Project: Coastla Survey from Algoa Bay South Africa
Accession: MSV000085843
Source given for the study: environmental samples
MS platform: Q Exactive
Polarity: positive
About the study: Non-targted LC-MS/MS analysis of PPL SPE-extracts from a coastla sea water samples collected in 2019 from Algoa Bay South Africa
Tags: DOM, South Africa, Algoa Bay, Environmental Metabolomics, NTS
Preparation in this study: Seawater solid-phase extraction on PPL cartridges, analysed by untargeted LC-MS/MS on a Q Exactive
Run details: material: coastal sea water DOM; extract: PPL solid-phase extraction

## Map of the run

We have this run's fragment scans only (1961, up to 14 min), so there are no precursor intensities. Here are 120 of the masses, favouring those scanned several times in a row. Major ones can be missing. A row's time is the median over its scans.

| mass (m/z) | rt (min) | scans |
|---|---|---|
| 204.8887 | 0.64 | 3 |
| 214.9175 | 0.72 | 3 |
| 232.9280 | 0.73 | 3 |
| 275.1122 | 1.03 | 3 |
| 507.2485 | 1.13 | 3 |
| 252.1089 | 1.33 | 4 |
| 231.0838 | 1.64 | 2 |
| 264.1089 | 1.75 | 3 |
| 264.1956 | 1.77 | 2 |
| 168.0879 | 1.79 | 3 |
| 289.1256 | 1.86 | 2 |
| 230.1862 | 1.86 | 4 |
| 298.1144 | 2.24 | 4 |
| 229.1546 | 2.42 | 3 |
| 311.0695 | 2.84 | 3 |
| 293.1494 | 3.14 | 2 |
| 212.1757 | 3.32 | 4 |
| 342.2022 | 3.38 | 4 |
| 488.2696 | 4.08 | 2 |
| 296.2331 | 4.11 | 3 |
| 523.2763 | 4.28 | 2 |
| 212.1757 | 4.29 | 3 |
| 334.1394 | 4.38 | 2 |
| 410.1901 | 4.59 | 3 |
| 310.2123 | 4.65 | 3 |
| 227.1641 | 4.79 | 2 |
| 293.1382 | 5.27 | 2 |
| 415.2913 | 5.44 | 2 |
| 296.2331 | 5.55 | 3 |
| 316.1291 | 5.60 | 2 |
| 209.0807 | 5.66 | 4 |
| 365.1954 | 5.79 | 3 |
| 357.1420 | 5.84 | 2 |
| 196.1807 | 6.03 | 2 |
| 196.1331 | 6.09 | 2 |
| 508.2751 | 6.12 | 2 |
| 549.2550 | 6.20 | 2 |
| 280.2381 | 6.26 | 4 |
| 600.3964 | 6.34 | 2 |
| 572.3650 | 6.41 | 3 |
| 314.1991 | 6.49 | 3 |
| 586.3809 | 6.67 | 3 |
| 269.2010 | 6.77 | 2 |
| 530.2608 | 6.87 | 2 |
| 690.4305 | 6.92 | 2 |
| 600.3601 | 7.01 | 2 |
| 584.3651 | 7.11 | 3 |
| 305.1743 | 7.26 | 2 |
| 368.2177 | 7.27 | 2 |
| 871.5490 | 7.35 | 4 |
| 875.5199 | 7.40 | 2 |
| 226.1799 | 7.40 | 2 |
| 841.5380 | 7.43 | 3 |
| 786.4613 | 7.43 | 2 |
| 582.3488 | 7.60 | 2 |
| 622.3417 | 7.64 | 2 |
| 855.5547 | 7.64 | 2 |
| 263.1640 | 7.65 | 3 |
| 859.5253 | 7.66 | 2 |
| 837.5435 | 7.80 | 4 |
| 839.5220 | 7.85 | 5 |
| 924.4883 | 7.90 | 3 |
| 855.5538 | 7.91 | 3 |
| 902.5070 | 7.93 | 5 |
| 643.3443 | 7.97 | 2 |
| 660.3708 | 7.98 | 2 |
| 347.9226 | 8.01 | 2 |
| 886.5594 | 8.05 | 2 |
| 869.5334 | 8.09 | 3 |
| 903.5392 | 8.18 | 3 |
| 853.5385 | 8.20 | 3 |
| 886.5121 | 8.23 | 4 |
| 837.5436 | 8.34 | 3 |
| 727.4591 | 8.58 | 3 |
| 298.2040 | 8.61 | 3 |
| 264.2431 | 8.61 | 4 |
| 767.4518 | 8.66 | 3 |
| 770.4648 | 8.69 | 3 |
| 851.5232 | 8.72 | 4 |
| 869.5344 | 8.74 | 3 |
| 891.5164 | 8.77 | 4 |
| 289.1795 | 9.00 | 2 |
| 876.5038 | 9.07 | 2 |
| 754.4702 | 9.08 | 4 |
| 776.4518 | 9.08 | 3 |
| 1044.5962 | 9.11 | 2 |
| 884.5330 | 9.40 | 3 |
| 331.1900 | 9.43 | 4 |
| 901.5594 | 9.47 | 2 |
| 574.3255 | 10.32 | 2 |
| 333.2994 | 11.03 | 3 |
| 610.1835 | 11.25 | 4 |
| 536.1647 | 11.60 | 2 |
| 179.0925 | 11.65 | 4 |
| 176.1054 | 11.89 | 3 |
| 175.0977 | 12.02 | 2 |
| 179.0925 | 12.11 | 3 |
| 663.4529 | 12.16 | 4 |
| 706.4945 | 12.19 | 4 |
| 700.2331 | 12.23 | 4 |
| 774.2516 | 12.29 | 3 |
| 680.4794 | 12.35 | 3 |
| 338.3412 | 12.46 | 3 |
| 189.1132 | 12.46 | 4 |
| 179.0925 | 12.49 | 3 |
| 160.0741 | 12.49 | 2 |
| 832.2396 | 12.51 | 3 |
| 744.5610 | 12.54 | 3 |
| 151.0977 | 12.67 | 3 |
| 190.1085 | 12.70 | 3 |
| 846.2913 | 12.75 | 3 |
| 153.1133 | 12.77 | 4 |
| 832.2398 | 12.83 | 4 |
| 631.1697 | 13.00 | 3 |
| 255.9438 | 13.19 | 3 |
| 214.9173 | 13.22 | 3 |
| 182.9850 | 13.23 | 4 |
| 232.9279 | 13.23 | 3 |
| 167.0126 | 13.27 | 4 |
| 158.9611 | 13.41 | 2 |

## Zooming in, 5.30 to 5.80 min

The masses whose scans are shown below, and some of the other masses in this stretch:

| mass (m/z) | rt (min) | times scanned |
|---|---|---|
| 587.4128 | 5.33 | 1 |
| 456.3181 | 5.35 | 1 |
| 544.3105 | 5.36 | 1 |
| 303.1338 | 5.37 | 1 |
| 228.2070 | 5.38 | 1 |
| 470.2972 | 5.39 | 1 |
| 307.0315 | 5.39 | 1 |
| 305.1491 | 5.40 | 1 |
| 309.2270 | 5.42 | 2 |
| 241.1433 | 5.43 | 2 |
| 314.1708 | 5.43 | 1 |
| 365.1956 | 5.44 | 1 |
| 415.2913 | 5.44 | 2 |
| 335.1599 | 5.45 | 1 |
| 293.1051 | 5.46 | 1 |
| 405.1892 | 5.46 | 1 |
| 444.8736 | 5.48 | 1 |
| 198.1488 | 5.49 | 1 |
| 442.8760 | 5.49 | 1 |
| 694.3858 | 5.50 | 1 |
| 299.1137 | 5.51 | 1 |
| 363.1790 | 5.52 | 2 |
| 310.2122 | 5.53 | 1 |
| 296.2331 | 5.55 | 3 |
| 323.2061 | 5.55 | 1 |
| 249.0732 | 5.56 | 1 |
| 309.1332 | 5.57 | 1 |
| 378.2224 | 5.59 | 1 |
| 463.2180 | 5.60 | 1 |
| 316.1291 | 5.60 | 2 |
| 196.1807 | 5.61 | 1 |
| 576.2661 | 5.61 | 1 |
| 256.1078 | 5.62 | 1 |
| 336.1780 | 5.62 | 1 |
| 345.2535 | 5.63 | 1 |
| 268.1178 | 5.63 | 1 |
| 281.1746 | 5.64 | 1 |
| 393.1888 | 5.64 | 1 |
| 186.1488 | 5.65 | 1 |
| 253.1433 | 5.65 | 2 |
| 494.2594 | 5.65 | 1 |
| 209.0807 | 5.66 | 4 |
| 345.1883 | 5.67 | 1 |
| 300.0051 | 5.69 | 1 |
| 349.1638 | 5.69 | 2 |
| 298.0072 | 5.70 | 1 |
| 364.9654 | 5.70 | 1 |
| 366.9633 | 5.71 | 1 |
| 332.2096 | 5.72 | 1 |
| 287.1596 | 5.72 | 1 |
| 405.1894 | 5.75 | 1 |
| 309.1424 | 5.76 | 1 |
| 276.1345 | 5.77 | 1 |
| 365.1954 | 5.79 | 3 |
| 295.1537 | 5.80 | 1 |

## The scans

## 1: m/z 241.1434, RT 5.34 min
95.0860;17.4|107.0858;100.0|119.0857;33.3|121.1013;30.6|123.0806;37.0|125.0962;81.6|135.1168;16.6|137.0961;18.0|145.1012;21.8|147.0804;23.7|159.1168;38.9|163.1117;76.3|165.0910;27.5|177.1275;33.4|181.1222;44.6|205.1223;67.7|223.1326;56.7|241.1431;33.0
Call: Likely formula C13H20O4 ([M+H]+, ion C13H21O4+). (p = 0.86).
Annotated peaks:
  95.0860 = C7H11+
  107.0858 = C8H11+
  119.0857 = C9H11+
  121.1013 = C9H13+
  123.0806 = C8H11O+
  125.0962 = C8H13O+
  135.1168 = C10H15+
  137.0961 = C9H13O+
  145.1012 = C11H13+
  147.0804 = C10H11O+
  159.1168 = C12H15+
  163.1117 = C11H15O+ (loss of C2H6O3)
  165.0910 = C10H13O2+ (loss of C3H8O2)
  177.1275 = C12H17O+ (loss of CH2O2 + H2O)
  181.1222 = C11H17O2+ (loss of C2H4O2)
  205.1223 = C13H17O2+ (loss of 2 H2O)
  223.1326 = C13H19O3+ (loss of H2O)
  241.1431 = C13H21O4+ (precursor)

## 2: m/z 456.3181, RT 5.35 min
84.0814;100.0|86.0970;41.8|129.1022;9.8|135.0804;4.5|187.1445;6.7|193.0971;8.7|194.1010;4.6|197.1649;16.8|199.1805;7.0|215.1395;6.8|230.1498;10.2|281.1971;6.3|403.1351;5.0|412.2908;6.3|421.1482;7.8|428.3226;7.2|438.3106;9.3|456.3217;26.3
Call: Composition C22H42N5O5+; not identified further. (p = 0.96).
Annotated peaks:
  84.0814 = C5H10N+
  86.0970 = C5H12N+
  129.1022 = C6H13N2O+
  135.0804 = C9H11O+
  187.1445 = C9H19N2O2+
  193.0971 = C10H13N2O2+
  197.1649 = C11H21N2O+
  199.1805 = C11H23N2O+
  215.1395 = C10H19N2O3+
  230.1498 = C10H20N3O3+
  281.1971 = C14H25N4O2+
  428.3226 = C21H42N5O4+ (loss of CO)
  456.3217 = C22H42N5O5+ (precursor)

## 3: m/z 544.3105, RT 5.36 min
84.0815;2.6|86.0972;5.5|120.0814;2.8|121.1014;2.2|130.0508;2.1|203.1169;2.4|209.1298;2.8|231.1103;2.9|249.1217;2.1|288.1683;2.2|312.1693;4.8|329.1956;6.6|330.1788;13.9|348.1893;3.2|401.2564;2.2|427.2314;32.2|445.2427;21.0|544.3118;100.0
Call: Likely formula C26H43N5O6 ([M+Na]+, ion C26H43N5NaO6+). (p = 0.71).
Annotated peaks:
  84.0815 = C5H10N+
  86.0972 = C5H12N+
  120.0814 = C8H10N+
  121.1014 = C9H13+
  130.0508 = C5H8NO3+
  249.1217 = C11H18N2NaO3+
  312.1693 = C16H23N3NaO2+
  427.2314 = C21H32N4NaO4+
  445.2427 = C21H34N4NaO5+ (loss of C5H9NO)
  544.3118 = C26H43N5NaO6+ (precursor)

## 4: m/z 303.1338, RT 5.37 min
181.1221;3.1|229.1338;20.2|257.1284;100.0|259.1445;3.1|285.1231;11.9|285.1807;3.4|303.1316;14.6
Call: Likely formula C16H18N2O4 ([M+H]+, ion C16H19N2O4+). (p = 0.90).
Annotated peaks:
  229.1338 = C14H17N2O+ (loss of C2H2O3)
  257.1284 = C15H17N2O2+ (loss of CH2O2)
  285.1231 = C16H17N2O3+ (loss of H2O)
  303.1316 = C16H19N2O4+ (precursor)
Candidates for C16H18N2O4 [M+H]+, with the chance of each:
  C=CC1=C(C)C(=CC2=C(C)C(CCC(=O)O)C(=O)N2)NC1=O (10%)
  CCC1=C(C)C(=O)NC1=CC1=NC(=O)C(CCC(=O)O)=C1C (in silico) (7%)
  none of these (83%)

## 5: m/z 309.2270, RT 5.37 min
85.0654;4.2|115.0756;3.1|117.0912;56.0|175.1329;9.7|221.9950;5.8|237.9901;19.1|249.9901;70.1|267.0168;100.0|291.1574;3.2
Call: Best ion formula, uncertain: C15H33O6+. Much of the strong signal is not assigned to this ion.

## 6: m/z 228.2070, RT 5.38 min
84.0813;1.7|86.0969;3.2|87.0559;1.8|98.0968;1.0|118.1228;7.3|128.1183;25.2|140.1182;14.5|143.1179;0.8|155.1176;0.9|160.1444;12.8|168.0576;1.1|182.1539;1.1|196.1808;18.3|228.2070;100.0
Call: Mass differences fit CH4O to 196.1808, C5H8 to 160.1444. Tentative formulas, best first: C12H26N3O+, score 0.85. The first would be C12H25N3O as [M+H]+. Assuming C12H26N3O+: assigned product ions: 196.1808 C11H22N3+, 182.1539 C11H20NO+, 160.1444 C7H18N3O+, 140.1182 C7H14N3+, 128.1183 C6H14N3+, 118.1228 C6H16NO+, 87.0559 C3H7N2O+, 86.0969 C5H12N+, 84.0813 C5H10N+. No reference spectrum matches.

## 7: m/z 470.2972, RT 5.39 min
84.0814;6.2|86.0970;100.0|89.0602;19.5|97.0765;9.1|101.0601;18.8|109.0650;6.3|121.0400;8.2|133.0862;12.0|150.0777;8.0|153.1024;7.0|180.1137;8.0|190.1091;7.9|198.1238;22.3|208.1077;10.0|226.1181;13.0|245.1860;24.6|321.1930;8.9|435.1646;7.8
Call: Best ion formula, uncertain: C22H40N5O6+. (p = 0.60).
Annotated peaks:
  84.0814 = C5H10N+
  86.0970 = C5H12N+
  97.0765 = C5H9N2+
  101.0601 = C5H9O2+
  109.0650 = C7H9O+
  121.0400 = C6H5N2O+
  150.0777 = C6H8N5+
  153.1024 = C8H13N2O+
  180.1137 = C9H14N3O+
  190.1091 = C9H12N5+
  198.1238 = C9H16N3O2+
  208.1077 = C10H14N3O2+
  245.1860 = C12H25N2O3+
  321.1930 = C16H25N4O3+

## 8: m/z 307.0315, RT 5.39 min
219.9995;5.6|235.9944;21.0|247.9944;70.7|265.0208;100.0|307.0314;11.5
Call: Best ion formula, uncertain: C12H11N4O2S2+.

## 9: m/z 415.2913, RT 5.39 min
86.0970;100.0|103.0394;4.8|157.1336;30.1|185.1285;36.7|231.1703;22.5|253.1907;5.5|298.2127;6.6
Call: Likely formula C20H38N4O5 ([M+H]+, ion C20H39N4O5+). (p = 0.97). Class: Polypeptides.
Annotated peaks:
  86.0970 = C5H12N+
  103.0394 = C4H7O3+
  157.1336 = C8H17N2O+
  185.1285 = C9H17N2O2+
  231.1703 = C11H23N2O3+
  253.1907 = C14H25N2O2+
  298.2127 = C15H28N3O3+

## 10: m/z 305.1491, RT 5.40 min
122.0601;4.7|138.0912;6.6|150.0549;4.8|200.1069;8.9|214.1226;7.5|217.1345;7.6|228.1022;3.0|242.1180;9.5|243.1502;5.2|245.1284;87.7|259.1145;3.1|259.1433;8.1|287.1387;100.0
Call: Likely formula C16H20N2O4 ([M+H]+, ion C16H21N2O4+). (p = 0.97). Class: Pyrrolines.
Annotated peaks:
  122.0601 = C7H8NO+
  138.0912 = C8H12NO+
  150.0549 = C8H8NO2+
  200.1069 = C13H14NO+
  214.1226 = C14H16NO+ (loss of C2H5NO3)
  217.1345 = C13H17N2O+ (loss of C3H4O3)
  242.1180 = C15H16NO2+ (loss of CH5NO2)
  243.1502 = C15H19N2O+ (loss of CH2O3)
  245.1284 = C14H17N2O2+ (loss of C2H4O2)
  287.1387 = C16H19N2O3+ (loss of H2O)
Candidates for C16H20N2O4 [M+H]+, with the chance of each:
  CCC1=C(C=C2NC(=O)C(CCC(=O)O)=C2C)NC(=O)C1C (15%)
  CCC1C(=O)NC(C=C2NC(=O)C(CCC(=O)O)=C2C)=C1C (14%)
  none of these (71%)

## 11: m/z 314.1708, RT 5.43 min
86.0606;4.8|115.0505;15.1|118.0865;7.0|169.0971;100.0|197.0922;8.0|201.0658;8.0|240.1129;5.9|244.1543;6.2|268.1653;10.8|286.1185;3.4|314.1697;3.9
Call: Likely formula C14H23N3O5 ([M+H]+, ion C14H24N3O5+). (p = 0.95). Class: Carboxylic acids and derivatives.
Annotated peaks:
  86.0606 = C4H8NO+
  115.0505 = C4H7N2O2+
  118.0865 = C5H12NO2+
  169.0971 = C8H13N2O2+
  197.0922 = C9H13N2O3+
  201.0658 = C11H9N2O2+
  244.1543 = C12H22NO4+ (loss of C2H2N2O)
  268.1653 = C13H22N3O3+ (loss of CH2O2)
  314.1697 = C14H24N3O5+ (precursor)

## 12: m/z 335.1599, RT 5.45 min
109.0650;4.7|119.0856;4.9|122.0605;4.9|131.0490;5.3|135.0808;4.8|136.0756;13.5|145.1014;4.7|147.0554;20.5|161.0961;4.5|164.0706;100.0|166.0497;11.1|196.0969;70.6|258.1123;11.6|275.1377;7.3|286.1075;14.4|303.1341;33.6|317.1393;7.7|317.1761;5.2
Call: Likely formula C17H22N2O5 ([M+H]+, ion C17H23N2O5+). (p = 0.81).
Annotated peaks:
  109.0650 = C7H9O+
  119.0856 = C9H11+
  122.0605 = C7H8NO+
  131.0490 = C9H7O+
  135.0808 = C9H11O+
  136.0756 = C8H10NO+
  145.1014 = C11H13+
  147.0554 = C8H7N2O+
  161.0961 = C11H13O+
  164.0706 = C9H10NO2+
  166.0497 = C8H8NO3+
  196.0969 = C10H14NO3+
  258.1123 = C15H16NO3+ (loss of C2H7NO2)
  286.1075 = C16H16NO4+
  303.1341 = C16H19N2O4+ (loss of CH4O)

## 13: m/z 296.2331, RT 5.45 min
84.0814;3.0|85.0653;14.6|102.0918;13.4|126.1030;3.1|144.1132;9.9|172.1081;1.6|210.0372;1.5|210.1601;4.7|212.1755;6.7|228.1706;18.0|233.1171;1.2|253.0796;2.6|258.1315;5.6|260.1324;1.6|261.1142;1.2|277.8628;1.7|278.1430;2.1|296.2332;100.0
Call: Likely formula C16H29N3O2 ([M+H]+, ion C16H30N3O2+). (p = 0.74).
Annotated peaks:
  84.0814 = C5H10N+
  85.0653 = C5H9O+
  102.0918 = C5H12NO+
  126.1030 = C6H12N3+
  144.1132 = C6H14N3O+
  172.1081 = C7H14N3O2+
  210.1601 = C11H20N3O+ (loss of C5H10O)
  212.1755 = C11H22N3O+ (loss of C5H8O)
  228.1706 = C11H22N3O2+ (loss of C5H8)
  296.2332 = C16H30N3O2+ (precursor)

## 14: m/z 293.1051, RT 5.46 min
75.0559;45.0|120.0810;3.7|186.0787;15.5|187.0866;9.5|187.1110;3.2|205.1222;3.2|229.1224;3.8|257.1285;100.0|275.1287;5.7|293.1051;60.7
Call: Likely formula C15H17ClN2O2 ([M+H]+, ion C15H18ClN2O2+). (p = 0.84).
Annotated peaks:
  75.0559 = C2H7N2O+
  186.0787 = C11H10N2O+•
  187.0866 = C11H11N2O+
  257.1285 = C15H17N2O2+ (loss of HCl)
  293.1051 = C15H18ClN2O2+ (precursor)

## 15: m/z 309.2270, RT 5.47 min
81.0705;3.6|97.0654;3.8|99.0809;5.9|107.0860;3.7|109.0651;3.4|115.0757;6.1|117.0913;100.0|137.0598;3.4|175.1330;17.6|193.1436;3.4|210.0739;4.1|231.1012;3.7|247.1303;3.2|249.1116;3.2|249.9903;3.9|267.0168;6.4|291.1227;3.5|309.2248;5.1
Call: Likely formula C15H32O6 ([M+H]+, ion C15H33O6+). (p = 0.96). Class: Organooxygen compounds.
Annotated peaks:
  99.0809 = C6H11O+
  115.0757 = C6H11O2+
  117.0913 = C6H13O2+
  175.1330 = C9H19O3+
  309.2248 = C15H33O6+ (precursor)
Candidates for C15H32O6 [M+H]+, with the chance of each:
  OCCCOCCCOCCCOCCCOCCCO (9%)
  PPG (5), CC(O)COC(C)COC(C)COC(C)COC(C)CO (5%)
  none of these (86%)

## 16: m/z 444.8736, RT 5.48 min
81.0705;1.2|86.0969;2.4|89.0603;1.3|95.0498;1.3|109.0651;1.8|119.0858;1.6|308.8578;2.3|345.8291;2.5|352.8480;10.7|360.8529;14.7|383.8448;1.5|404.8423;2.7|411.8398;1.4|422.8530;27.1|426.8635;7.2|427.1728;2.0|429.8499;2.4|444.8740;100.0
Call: Mass differences fit H2O to 426.8635. Small ions: 119.0858 C9H11+, 109.0651 C7H9O+, 86.0969 C5H12N+. No formula scored well. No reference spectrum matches.

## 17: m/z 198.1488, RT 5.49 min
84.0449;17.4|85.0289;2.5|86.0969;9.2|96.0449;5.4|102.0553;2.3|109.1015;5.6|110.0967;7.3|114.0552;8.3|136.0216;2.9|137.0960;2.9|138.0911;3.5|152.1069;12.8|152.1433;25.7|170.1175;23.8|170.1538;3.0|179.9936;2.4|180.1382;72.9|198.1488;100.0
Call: Composition C11H20NO2+; not identified further. (p = 1.00).
Annotated peaks:
  84.0449 = C4H6NO+
  86.0969 = C5H12N+
  96.0449 = C5H6NO+
  109.1015 = C8H13+ (loss of C3H7NO2)
  110.0967 = C7H12N+ (loss of C4H8O2)
  114.0552 = C5H8NO2+ (loss of C6H12)
  137.0960 = C9H13O+ (loss of C2H7NO)
  138.0911 = C8H12NO+ (loss of C3H8O)
  152.1069 = C9H14NO+ (loss of C2H6O)
  152.1433 = C10H18N+ (loss of CH2O2)
  170.1175 = C9H16NO2+ (loss of C2H4)
  170.1538 = C10H20NO+ (loss of CO)
  180.1382 = C11H18NO+ (loss of H2O)
  198.1488 = C11H20NO2+ (precursor)

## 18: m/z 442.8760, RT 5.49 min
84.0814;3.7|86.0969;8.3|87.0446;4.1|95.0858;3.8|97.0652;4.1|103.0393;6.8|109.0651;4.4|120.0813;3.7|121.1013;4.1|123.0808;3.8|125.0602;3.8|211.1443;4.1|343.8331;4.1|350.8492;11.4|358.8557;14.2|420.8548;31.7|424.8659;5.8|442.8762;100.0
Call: Mass differences fit H2O to 424.8659. Small ions: 125.0602 C7H9O2+, 123.0808 C8H11O+, 121.1013 C9H13+, 120.0813 C8H10N+, 109.0651 C7H9O+, 103.0393 C4H7O3+, 97.0652 C6H9O+, 95.0858 C7H11+, 87.0446 C4H7O2+, 86.0969 C5H12N+, 84.0814 C5H10N+. Often a marker: 86.0969 (leucine or isoleucine immonium); isomers are possible. No formula scored well. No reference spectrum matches.

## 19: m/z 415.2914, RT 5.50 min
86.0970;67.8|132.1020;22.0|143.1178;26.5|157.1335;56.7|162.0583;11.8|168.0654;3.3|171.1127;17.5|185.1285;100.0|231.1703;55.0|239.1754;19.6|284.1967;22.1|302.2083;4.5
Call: Likely formula C20H38N4O5 ([M+H]+, ion C20H39N4O5+). (p = 0.94). Class: Polypeptides.
Annotated peaks:
  86.0970 = C5H12N+
  132.1020 = C6H14NO2+
  143.1178 = C7H15N2O+
  157.1335 = C8H17N2O+
  171.1127 = C8H15N2O2+
  185.1285 = C9H17N2O2+
  231.1703 = C11H23N2O3+
  239.1754 = C13H23N2O2+
  284.1967 = C14H26N3O3+
  302.2083 = C14H28N3O4+

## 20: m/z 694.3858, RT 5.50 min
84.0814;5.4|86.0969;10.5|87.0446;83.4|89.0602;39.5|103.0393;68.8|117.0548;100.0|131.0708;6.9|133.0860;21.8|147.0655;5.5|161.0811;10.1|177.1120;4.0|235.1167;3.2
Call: [M+NH4]+ of C29H56O17; best candidate, uncertain: COC(=O)COCCOCCOCCOCCOCCOCCOCCOCCOCCOCCOCCOCCOCC(=O)O. (p = 0.61). Class: Carboxylic acids and derivatives.
Annotated peaks:
  87.0446 = C4H7O2+
  89.0602 = C4H9O2+
  103.0393 = C4H7O3+
  117.0548 = C5H9O3+
  131.0708 = C6H11O3+
  133.0860 = C6H13O3+
  147.0655 = C6H11O4+
  161.0811 = C7H13O4+
  177.1120 = C8H17O4+
Candidates for C29H56O17 [M+NH4]+, with the chance of each:
  COC(=O)COCCOCCOCCOCCOCCOCCOCCOCCOCCOCCOCCOCCOCC(=O)O (61%)
  none of these (39%)

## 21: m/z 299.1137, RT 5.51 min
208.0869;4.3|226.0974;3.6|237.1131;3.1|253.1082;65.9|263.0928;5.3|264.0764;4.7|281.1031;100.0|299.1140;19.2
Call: Composition C15H15N4O3+; not identified further. (p = 0.96).
Annotated peaks:
  208.0869 = C13H10N3+ (loss of C2H5NO3)
  253.1082 = C14H13N4O+ (loss of CH2O2)
  263.0928 = C15H11N4O+ (loss of 2 H2O)
  281.1031 = C15H13N4O2+ (loss of H2O)
  299.1140 = C15H15N4O3+ (precursor)
Candidates for C15H14N4O3 [M+H]+, with the chance of each:
  Nc1cccc2c1C(=O)N1CCCC1c1c(C(=O)O)ncn1-2 (5%)
  Nc1ccc2c(c1)C(=O)N1CCCC1c1c(C(=O)O)ncn1-2 (5%)
  O=C1Nc2c(CO)ccnc2N(C2CC2)c2ncc(O)cc21 (in silico) (5%)
  none of these (85%)

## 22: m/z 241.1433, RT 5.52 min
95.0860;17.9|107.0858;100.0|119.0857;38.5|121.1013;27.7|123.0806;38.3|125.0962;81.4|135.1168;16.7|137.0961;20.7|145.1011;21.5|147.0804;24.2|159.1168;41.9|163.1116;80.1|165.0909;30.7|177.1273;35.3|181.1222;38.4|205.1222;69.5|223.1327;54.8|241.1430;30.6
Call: Likely formula C13H20O4 ([M+H]+, ion C13H21O4+). (p = 0.86).
Annotated peaks:
  95.0860 = C7H11+
  107.0858 = C8H11+
  119.0857 = C9H11+
  121.1013 = C9H13+
  123.0806 = C8H11O+
  125.0962 = C8H13O+
  135.1168 = C10H15+
  137.0961 = C9H13O+
  145.1011 = C11H13+
  147.0804 = C10H11O+
  159.1168 = C12H15+
  163.1116 = C11H15O+ (loss of C2H6O3)
  165.0909 = C10H13O2+ (loss of C3H8O2)
  177.1273 = C12H17O+ (loss of CH2O2 + H2O)
  181.1222 = C11H17O2+ (loss of C2H4O2)
  205.1222 = C13H17O2+ (loss of 2 H2O)
  223.1327 = C13H19O3+ (loss of H2O)
  241.1430 = C13H21O4+ (precursor)

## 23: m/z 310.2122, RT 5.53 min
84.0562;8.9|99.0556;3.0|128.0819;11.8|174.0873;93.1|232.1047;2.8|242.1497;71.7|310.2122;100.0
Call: Likely formula C16H27N3O3 ([M+H]+, ion C16H28N3O3+). (p = 0.80).
Annotated peaks:
  84.0562 = C3H6N3+
  128.0819 = C5H10N3O+
  174.0873 = C6H12N3O3+
  242.1497 = C11H20N3O3+ (loss of C5H8)
  310.2122 = C16H28N3O3+ (precursor)

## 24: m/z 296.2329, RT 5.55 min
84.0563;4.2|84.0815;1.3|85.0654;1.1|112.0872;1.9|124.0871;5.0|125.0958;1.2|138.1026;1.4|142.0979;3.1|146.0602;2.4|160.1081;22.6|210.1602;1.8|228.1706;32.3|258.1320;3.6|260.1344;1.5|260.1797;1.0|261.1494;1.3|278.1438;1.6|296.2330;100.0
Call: Likely formula C16H29N3O2 ([M+H]+, ion C16H30N3O2+). A better scan would help confirm this. (p = 0.72).
Annotated peaks:
  84.0563 = C3H6N3+
  112.0872 = C5H10N3+
  124.0871 = C6H10N3+
  138.1026 = C7H12N3+
  142.0979 = C6H12N3O+
  146.0602 = C9H8NO+
  160.1081 = C6H14N3O2+
  210.1602 = C11H20N3O+ (loss of C5H10O)
  228.1706 = C11H22N3O2+ (loss of C5H8)
  296.2330 = C16H30N3O2+ (precursor)

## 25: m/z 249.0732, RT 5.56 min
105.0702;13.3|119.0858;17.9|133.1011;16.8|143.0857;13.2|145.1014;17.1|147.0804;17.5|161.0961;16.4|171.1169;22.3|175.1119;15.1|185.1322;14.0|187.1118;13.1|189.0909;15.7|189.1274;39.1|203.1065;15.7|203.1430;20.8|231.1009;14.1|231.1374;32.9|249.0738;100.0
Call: Best ion formula, uncertain: C11H14NaO5+. The call may need more than this one scan.

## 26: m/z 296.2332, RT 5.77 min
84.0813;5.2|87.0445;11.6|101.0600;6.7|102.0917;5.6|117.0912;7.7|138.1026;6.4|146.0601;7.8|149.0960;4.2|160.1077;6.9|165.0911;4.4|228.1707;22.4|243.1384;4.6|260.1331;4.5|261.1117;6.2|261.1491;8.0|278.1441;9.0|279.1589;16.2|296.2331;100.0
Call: Mass differences fit C5H8 to 228.1707. Small ions: 149.0960 C10H13O+, 138.1026 C7H12N3+, 117.0912 C6H13O2+, 102.0917 C5H12NO+, 101.0600 C5H9O2+, 87.0445 C4H7O2+, 84.0813 C5H10N+. Often a marker: 84.0813 (lysine or pipecolate immonium); isomers are possible. No formula scored well. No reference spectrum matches.

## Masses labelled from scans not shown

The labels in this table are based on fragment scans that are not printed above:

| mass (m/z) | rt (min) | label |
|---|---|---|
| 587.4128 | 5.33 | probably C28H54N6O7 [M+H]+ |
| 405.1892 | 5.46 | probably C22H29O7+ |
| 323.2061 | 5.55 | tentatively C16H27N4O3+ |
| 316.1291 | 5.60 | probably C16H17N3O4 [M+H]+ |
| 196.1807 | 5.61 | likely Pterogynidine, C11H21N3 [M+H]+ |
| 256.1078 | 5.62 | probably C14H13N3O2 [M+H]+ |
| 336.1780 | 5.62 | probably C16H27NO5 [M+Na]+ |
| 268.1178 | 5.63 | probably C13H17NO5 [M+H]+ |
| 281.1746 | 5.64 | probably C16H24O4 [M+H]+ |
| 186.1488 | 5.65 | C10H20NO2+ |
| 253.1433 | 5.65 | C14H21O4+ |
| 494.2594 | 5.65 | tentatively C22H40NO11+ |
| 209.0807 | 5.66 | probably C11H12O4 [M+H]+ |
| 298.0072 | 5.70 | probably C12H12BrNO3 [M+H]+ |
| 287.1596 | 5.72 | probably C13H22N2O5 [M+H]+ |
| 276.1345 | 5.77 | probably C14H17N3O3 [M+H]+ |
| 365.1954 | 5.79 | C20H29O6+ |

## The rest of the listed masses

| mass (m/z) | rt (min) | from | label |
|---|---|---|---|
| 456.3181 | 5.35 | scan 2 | C22H42N5O5+ |
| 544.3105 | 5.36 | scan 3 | probably C26H43N5O6 [M+Na]+ |
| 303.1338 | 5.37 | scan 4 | probably C16H18N2O4 [M+H]+ |
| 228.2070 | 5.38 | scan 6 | unlabelled |
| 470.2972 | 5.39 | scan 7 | tentatively C22H40N5O6+ |
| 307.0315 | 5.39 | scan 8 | tentatively C12H11N4O2S2+ |
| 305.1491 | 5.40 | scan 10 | probably C16H20N2O4 [M+H]+ |
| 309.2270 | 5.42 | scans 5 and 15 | probably C15H32O6 [M+H]+ |
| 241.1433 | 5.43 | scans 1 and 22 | probably C13H20O4 [M+H]+ |
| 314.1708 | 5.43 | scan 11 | probably C14H23N3O5 [M+H]+ |
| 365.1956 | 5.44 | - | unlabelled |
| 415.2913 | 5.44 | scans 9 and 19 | probably C20H38N4O5 [M+H]+ |
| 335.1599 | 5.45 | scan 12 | probably C17H22N2O5 [M+H]+ |
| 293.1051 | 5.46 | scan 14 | probably C15H17ClN2O2 [M+H]+ |
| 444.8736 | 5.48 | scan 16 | unlabelled |
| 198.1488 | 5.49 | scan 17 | C11H20NO2+ |
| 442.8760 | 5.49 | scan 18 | unlabelled |
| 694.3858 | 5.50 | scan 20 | tentatively COC(=O)COCCOCCOCCOCCOCCOCCOCCOCCOCCOCCOCCOCCOCC(=O)O, C29H56O17 [M+NH4]+, usually a lab contaminant |
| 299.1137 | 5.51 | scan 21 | C15H15N4O3+ |
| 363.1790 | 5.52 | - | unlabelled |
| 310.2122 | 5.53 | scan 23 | probably C16H27N3O3 [M+H]+ |
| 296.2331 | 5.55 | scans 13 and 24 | probably C16H29N3O2 [M+H]+ |
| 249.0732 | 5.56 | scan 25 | tentatively C11H14NaO5+ |
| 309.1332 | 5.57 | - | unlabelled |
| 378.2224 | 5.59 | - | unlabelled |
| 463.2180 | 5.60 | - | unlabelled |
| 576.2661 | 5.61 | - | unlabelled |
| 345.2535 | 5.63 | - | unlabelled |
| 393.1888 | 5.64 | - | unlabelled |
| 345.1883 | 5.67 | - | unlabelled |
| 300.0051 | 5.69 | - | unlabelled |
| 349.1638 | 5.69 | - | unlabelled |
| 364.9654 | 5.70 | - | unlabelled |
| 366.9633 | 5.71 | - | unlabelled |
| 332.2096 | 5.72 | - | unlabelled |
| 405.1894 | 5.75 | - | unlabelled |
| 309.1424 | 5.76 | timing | probably [M+Na]+ of the molecule that gives 287.1596 (C13H22N2O5) |
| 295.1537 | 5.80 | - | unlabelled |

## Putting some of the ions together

- At 5.72 min, 2 masses probably come from one molecule, C13H22N2O5: 287.1596 [M+H]+ and 309.1424 [M+Na]+.